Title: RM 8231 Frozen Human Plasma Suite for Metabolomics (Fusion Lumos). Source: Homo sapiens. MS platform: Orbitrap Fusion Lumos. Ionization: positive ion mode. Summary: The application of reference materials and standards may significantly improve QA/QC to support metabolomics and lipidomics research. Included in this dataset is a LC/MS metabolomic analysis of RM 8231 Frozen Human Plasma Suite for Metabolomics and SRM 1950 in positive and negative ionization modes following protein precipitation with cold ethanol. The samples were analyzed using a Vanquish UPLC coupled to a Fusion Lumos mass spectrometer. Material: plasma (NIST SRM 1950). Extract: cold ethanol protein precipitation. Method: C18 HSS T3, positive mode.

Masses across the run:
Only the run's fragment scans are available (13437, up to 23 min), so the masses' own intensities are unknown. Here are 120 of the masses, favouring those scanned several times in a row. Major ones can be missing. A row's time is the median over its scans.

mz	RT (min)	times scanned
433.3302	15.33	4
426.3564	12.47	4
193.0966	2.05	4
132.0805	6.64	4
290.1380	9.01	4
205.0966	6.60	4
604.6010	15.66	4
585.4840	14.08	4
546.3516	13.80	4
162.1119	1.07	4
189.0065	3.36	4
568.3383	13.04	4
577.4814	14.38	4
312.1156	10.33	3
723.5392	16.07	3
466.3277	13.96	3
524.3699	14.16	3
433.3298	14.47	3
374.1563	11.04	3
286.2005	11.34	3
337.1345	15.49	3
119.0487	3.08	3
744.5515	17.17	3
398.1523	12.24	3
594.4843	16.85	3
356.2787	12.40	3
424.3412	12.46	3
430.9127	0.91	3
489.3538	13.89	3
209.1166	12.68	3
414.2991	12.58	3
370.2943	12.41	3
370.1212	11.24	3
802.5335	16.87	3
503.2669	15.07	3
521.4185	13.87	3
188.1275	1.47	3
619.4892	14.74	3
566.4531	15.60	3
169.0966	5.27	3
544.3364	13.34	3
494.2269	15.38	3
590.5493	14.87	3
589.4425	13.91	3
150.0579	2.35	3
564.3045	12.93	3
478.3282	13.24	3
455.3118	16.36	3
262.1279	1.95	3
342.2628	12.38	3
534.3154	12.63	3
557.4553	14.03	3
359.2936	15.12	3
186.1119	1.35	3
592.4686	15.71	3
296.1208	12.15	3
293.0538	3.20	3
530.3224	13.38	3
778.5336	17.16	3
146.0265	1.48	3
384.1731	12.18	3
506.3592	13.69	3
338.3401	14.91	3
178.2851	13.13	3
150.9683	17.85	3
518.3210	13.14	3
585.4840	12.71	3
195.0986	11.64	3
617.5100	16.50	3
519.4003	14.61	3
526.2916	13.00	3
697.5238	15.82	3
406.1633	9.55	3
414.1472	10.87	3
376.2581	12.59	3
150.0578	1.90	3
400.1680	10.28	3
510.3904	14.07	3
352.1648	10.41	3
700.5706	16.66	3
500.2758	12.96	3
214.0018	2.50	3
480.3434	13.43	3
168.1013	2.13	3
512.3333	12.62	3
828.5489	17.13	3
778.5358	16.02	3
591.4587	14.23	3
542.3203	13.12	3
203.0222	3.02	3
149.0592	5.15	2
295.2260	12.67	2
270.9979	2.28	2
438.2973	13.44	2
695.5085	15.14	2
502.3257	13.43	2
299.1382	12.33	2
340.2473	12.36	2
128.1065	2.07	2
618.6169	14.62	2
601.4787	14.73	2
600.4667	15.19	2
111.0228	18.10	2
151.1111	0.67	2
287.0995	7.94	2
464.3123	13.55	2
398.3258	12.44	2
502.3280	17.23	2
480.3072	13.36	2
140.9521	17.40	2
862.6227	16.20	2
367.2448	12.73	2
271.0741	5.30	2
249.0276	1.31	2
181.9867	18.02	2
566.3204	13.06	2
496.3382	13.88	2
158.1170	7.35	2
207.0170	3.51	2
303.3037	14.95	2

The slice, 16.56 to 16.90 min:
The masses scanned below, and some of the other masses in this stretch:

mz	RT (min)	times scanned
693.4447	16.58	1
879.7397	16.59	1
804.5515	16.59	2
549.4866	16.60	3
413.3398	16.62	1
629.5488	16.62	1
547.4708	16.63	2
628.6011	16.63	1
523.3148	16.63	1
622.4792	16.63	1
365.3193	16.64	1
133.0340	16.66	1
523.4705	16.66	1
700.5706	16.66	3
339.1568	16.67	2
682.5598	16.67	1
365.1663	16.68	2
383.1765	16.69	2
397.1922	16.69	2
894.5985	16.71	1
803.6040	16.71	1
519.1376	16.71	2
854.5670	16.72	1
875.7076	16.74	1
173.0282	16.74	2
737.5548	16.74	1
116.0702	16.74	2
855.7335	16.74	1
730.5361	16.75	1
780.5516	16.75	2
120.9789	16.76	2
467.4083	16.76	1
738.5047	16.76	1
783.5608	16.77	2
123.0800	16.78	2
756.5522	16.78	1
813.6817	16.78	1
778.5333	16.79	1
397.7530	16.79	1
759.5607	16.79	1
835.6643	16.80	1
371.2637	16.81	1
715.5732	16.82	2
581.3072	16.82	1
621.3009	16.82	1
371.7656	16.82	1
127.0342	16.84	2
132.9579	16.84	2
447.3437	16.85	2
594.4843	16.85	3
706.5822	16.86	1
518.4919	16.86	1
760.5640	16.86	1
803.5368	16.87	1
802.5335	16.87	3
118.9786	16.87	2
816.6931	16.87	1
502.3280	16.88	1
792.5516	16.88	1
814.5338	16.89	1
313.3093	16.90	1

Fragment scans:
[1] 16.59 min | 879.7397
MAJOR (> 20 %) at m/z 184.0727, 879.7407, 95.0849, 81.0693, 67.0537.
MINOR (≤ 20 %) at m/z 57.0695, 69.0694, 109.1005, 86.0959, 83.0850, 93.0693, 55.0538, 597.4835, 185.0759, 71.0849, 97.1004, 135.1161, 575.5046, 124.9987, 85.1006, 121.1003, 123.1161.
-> Small ions: 135.1161 C10H15+, 123.1161 C9H15+, 121.1003 C9H13+, 109.1005 C8H13+, 97.1004 C7H13+, 95.0849 C7H11+, 93.0693 C7H9+, 86.0959 C5H12N+, 85.1006 C6H13+, 83.0850 C6H11+, 81.0693 C6H9+, 71.0849 C5H11+, 69.0694 C5H9+, 67.0537 C5H7+, 57.0695 C4H9+, 55.0538 C4H7+. No formula scored well. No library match.

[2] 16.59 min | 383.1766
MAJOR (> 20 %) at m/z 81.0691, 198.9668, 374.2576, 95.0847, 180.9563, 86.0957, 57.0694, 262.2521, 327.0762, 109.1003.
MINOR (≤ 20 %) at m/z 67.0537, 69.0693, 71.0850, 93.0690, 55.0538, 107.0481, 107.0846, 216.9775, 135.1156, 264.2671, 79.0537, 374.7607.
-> Small ions: 135.1156 C10H15+, 109.1003 C8H13+, 107.0846 C8H11+, 107.0481 C7H7O+, 95.0847 C7H11+, 93.0690 C7H9+, 86.0957 C5H12N+, 81.0691 C6H9+, 79.0537 C6H7+, 71.0850 C5H11+, 69.0693 C5H9+, 67.0537 C5H7+, 57.0694 C4H9+, 55.0538 C4H7+. No formula scored well. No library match.

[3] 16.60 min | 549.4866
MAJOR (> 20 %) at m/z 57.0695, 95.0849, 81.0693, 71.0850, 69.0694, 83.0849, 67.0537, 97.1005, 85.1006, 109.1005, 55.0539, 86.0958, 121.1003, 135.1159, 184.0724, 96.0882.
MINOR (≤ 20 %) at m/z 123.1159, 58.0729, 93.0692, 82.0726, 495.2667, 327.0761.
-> Small ions: 135.1159 C10H15+, 123.1159 C9H15+, 121.1003 C9H13+, 109.1005 C8H13+, 97.1005 C7H13+, 95.0849 C7H11+, 93.0692 C7H9+, 86.0958 C5H12N+, 85.1006 C6H13+, 83.0849 C6H11+, 81.0693 C6H9+, 71.0850 C5H11+, 69.0694 C5H9+, 67.0537 C5H7+, 57.0695 C4H9+, 55.0539 C4H7+. No formula scored well. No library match.

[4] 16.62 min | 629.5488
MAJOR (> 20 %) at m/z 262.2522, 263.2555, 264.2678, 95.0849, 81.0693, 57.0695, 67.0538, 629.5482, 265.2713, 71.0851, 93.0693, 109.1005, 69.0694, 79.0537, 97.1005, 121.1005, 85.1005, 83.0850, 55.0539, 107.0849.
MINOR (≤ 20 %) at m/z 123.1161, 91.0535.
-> Small ions: 123.1161 C9H15+, 121.1005 C9H13+, 109.1005 C8H13+, 107.0849 C8H11+, 97.1005 C7H13+, 95.0849 C7H11+, 93.0693 C7H9+, 91.0535 C7H7+, 85.1005 C6H13+, 83.0850 C6H11+, 81.0693 C6H9+, 79.0537 C6H7+, 71.0851 C5H11+, 69.0694 C5H9+, 67.0538 C5H7+, 57.0695 C4H9+, 55.0539 C4H7+. No formula scored well. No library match.

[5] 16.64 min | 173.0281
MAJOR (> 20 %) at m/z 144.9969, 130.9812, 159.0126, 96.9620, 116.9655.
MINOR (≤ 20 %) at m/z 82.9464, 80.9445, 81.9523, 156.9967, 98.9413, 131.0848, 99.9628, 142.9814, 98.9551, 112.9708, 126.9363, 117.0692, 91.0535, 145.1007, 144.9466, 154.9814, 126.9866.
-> Likely inorganic or metal-containing ion. A better scan would help confirm this. (p = 0.78)

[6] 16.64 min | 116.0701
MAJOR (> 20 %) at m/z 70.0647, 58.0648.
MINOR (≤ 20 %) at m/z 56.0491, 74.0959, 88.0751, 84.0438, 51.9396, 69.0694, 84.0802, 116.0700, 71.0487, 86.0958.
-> Tentatively Proline, O=C(O)C1CCCN1 (C5H9NO2, [M+H]+). (p = 0.68). Likely class: Carboxylic acids and derivatives.
Peak assignments: 56.0491: C3H6N+ (loss of C2H4O2) | 58.0648: C3H8N+ (loss of C2H2O2) | 70.0647: C4H8N+ (loss of CH2O2) | 71.0487: C4H7O+ (loss of CH3NO) | 84.0438: C4H6NO+ (loss of CH4O) | 88.0751: C4H10NO+ (loss of CO) | 116.0700: C5H10NO2+ (precursor)
Structure candidates for C5H9NO2 [M+H]+, most likely first: Proline, O=C(O)C1CCCN1 0.68 | something else 0.32

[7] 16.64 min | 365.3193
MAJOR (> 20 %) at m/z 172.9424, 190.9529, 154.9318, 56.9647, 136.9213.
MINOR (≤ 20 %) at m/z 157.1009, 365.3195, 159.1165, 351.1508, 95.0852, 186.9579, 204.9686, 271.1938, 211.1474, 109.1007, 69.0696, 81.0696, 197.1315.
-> Ion formula probably C27H41+. A better scan would help confirm this. Much of the strong signal is not assigned to this ion.

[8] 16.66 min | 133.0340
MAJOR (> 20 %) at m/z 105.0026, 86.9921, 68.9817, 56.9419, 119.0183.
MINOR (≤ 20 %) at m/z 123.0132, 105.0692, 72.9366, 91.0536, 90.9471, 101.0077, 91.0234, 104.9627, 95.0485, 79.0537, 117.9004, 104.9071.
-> Reads as magnesium adduct ion (MgC3H9O4+). (p = 0.97)

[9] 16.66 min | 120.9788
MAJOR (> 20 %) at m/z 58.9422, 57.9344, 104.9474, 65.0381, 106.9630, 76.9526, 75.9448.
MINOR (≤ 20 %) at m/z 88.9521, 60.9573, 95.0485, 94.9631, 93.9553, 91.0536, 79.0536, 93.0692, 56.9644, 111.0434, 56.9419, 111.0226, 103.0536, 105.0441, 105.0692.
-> Likely inorganic or metal-containing ion. (p = 0.80)

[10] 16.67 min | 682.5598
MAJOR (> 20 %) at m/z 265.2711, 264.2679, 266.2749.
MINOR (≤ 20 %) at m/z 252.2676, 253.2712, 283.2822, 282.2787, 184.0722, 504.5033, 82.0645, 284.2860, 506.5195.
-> Ion formula probably C40H76NO7+. Much of the strong signal is not assigned to this ion.

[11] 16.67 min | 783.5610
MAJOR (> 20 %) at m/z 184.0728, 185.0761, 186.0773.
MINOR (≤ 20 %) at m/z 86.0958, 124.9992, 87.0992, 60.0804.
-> Ion formula probably C41H81N2NaO8P+. This ion alone may not settle the call. (p = 0.52).
Peak assignments: 60.0804: C3H10N+ | 86.0958: C5H12N+

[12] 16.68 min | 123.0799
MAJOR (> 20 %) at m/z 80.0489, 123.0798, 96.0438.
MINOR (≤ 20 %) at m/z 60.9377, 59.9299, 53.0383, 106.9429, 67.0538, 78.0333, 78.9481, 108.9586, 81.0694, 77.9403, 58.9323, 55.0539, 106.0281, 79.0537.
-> Ion formula probably C8H11O+. A better scan would help confirm this.

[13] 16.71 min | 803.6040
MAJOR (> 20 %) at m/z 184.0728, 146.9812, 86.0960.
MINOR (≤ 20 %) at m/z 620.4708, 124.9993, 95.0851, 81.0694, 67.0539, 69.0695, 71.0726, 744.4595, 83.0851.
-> A weak lead: SM 42:7;O2, C47H83N2O6P, [M+H]+. (p = 0.60).
Peak assignments: 67.0539: C5H7+ | 69.0695: C5H9+ | 81.0694: C6H9+ | 86.0960: C5H12N+ | 95.0851: C7H11+ | 124.9993: C2H6O4P+ | 184.0728: C5H15NO4P+

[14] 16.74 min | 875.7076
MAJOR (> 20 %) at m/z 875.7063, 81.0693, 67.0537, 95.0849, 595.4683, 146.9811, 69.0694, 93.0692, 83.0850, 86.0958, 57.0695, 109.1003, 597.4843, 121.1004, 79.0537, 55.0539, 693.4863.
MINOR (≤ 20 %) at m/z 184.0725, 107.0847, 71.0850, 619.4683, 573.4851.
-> Small ions: 121.1004 C9H13+, 109.1003 C8H13+, 107.0847 C8H11+, 95.0849 C7H11+, 93.0692 C7H9+, 86.0958 C5H12N+, 83.0850 C6H11+, 81.0693 C6H9+, 79.0537 C6H7+, 71.0850 C5H11+, 69.0694 C5H9+, 67.0537 C5H7+, 57.0695 C4H9+, 55.0539 C4H7+. No formula scored well. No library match.

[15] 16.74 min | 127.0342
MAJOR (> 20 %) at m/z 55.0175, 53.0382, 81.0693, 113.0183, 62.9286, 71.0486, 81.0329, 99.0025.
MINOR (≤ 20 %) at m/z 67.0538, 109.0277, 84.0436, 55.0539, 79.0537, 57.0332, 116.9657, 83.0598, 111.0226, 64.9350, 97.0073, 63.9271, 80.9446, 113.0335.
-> Losses from the precursor: C2H4 to 99.0025. Small ions: 71.0486 C4H7O+. No formula scored well. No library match.

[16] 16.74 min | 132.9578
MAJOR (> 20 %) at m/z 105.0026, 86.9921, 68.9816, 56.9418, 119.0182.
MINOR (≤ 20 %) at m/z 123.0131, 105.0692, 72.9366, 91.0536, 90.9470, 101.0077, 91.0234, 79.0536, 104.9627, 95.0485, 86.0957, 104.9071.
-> Losses from the precursor: C2H4O2 to 72.9366. No formula scored well. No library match.

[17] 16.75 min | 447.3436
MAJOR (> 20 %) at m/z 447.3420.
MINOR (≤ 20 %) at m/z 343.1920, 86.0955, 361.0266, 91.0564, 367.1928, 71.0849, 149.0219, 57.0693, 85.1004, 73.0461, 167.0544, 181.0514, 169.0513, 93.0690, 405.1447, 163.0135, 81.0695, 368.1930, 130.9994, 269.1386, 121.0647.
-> Small ions: 149.0219 C8H5O3+, 93.0690 C7H9+, 86.0955 C5H12N+, 85.1004 C6H13+, 81.0695 C6H9+, 71.0849 C5H11+, 57.0693 C4H9+. Often a marker: 149.0219 (phthalate), 86.0955 (leucine or isoleucine immonium); isomers are possible. No formula scored well. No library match.

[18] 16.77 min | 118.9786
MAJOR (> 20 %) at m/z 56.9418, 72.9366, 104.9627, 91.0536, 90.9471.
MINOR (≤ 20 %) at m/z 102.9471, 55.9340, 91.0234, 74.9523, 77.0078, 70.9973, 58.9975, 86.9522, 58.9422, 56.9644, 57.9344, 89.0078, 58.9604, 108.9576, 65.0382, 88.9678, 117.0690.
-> Reads as iron adduct ion (FeC2H7O2+). (p = 0.97)

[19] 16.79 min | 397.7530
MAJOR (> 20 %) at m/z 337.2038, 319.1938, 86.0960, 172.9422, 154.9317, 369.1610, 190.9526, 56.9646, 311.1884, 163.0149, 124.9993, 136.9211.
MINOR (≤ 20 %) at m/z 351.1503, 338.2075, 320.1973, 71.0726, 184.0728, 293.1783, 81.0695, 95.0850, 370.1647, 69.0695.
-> Small ions: 95.0850 C7H11+, 86.0960 C5H12N+, 81.0695 C6H9+, 69.0695 C5H9+. No formula scored well. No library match.

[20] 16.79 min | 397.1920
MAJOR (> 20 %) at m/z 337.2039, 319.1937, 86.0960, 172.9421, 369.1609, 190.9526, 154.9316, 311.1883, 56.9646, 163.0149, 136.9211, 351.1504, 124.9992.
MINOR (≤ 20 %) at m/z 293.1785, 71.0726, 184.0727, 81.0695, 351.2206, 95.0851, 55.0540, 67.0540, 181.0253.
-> Small ions: 95.0851 C7H11+, 86.0960 C5H12N+, 81.0695 C6H9+, 67.0540 C5H7+, 55.0540 C4H7+. No formula scored well. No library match.

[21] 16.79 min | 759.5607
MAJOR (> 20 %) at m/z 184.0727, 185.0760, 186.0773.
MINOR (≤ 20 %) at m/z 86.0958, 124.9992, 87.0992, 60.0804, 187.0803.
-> Ion formula probably C39H81N2NaO8P+. This ion alone may not settle the call. (p = 0.52).
Peak assignments: 86.0958: C5H12N+

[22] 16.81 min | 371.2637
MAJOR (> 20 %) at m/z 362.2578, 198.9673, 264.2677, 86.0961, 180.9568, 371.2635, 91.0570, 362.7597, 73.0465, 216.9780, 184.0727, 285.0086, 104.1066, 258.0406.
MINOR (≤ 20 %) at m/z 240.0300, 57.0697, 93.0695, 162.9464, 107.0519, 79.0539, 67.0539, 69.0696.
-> Small ions: 104.1066 C5H14NO+, 93.0695 C7H9+, 86.0961 C5H12N+, 79.0539 C6H7+, 69.0696 C5H9+, 67.0539 C5H7+, 57.0697 C4H9+. Often a marker: 104.1066 (choline); isomers are possible. No formula scored well. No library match.

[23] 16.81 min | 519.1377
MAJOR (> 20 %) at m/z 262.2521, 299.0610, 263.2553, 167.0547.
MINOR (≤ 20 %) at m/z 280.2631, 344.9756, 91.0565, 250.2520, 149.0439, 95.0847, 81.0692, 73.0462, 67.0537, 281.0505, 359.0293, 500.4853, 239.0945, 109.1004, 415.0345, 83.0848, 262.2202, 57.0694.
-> Likely siloxane background ion. A better scan would help confirm this. (p = 0.93)

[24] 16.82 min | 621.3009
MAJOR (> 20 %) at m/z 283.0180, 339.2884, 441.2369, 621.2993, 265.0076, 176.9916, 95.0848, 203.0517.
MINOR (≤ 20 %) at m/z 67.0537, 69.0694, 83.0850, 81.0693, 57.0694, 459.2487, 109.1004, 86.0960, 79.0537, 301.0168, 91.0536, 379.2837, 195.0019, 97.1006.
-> Losses from the precursor: C6H12O6 to 441.2369. Small ions: 109.1004 C8H13+, 97.1006 C7H13+, 95.0848 C7H11+, 91.0536 C7H7+, 86.0960 C5H12N+, 83.0850 C6H11+, 81.0693 C6H9+, 79.0537 C6H7+, 69.0694 C5H9+, 67.0537 C5H7+, 57.0694 C4H9+. No formula scored well. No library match.

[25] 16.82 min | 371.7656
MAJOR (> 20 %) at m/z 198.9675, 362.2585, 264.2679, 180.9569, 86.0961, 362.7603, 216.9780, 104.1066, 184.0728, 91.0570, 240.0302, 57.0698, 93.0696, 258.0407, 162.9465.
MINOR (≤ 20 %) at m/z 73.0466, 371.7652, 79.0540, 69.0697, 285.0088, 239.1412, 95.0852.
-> Small ions: 104.1066 C5H14NO+, 95.0852 C7H11+, 93.0696 C7H9+, 86.0961 C5H12N+, 79.0540 C6H7+, 69.0697 C5H9+, 57.0698 C4H9+. Often a marker: 104.1066 (choline); isomers are possible. No formula scored well. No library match.

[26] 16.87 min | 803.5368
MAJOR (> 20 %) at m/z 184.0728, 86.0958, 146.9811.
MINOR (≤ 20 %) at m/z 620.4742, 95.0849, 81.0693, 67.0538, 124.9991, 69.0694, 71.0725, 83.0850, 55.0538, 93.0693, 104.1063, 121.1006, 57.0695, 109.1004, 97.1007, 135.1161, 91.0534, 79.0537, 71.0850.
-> Ion formula probably C44H78NNaO8P+. The selected precursor is its M+1 isotope peak. (p = 0.63)

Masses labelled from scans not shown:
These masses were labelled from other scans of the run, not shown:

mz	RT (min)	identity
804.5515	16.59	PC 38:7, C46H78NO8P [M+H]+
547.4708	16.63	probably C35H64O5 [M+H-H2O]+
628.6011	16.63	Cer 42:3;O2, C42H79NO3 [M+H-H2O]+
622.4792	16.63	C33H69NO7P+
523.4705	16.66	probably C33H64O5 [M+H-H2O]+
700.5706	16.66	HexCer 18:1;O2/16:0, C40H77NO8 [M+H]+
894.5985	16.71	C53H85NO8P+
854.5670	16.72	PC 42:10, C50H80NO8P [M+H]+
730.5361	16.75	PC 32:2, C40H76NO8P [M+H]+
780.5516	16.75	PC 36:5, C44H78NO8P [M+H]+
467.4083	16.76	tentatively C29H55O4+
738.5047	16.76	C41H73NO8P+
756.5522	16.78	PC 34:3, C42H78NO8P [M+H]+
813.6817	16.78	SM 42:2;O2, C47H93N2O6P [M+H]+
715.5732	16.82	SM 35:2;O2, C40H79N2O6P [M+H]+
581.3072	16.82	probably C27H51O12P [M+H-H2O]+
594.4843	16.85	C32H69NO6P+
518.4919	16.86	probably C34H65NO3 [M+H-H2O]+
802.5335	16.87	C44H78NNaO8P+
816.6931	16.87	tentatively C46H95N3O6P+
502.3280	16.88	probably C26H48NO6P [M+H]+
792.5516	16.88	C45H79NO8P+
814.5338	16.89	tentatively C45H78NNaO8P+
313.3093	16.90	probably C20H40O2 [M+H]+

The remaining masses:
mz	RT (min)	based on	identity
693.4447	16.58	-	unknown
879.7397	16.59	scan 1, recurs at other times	unknown (perhaps background, or a peak's tail)
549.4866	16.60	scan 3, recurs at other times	unknown (perhaps background, or a peak's tail)
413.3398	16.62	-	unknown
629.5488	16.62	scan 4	unknown
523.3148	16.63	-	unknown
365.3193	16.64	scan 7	tentatively C27H41+ (the spectrum may be mixed)
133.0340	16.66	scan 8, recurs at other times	probably a magnesium adduct ion (perhaps background, or a peak's tail)
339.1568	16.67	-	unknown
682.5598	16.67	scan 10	tentatively C40H76NO7+ (the spectrum may be mixed)
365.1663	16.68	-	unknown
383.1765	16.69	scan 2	unknown
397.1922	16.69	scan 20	unknown
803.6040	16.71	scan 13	tentatively SM 42:7;O2, C47H83N2O6P [M+H]+
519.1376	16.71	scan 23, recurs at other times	probably a siloxane background ion (perhaps background, or a peak's tail)
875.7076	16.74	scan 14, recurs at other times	unknown (perhaps background, or a peak's tail)
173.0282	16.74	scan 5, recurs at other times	probably an inorganic or metal-containing ion (perhaps background, or a peak's tail)
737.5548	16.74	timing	probably [M+Na]+ of the molecule that gives 715.5732 (SM 35:2;O2)
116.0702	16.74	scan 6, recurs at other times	tentatively Proline, C5H9NO2 [M+H]+ (perhaps background, or a peak's tail)
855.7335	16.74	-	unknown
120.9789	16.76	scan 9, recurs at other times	probably an inorganic or metal-containing ion (perhaps background, or a peak's tail)
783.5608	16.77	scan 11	tentatively C41H81N2NaO8P+
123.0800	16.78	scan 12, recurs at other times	tentatively C8H11O+ (perhaps background, or a peak's tail)
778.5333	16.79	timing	probably [M+Na]+ of the molecule that gives 756.5522 (PC 34:3)
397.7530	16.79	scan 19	unknown
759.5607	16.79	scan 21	tentatively C39H81N2NaO8P+
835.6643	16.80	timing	probably [M+Na]+ of the molecule that gives 813.6817 (SM 42:2;O2)
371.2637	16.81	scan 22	unknown
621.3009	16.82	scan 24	unknown
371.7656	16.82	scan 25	unknown
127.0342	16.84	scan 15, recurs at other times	unknown (perhaps background, or a peak's tail)
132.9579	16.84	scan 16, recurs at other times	unknown (perhaps background, or a peak's tail)
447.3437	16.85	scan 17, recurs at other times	unknown (perhaps background, or a peak's tail)
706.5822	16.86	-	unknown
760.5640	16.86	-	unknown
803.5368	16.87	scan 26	perhaps an isotope peak of C44H78NNaO8P+
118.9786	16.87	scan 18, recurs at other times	probably an iron adduct ion (perhaps background, or a peak's tail)

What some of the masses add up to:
- At 16.78 min, 2 masses probably come from one molecule, PC 34:3 (C42H78NO8P): 756.5522 [M+H]+ and 778.5333 [M+Na]+.
- At 16.78 min, 2 masses probably come from one molecule, SM 42:2;O2 (C47H93N2O6P): 813.6817 [M+H]+ and 835.6643 [M+Na]+.
- At 16.82 min, 2 masses probably come from one molecule, SM 35:2;O2 (C40H79N2O6P): 715.5732 [M+H]+ and 737.5548 [M+Na]+.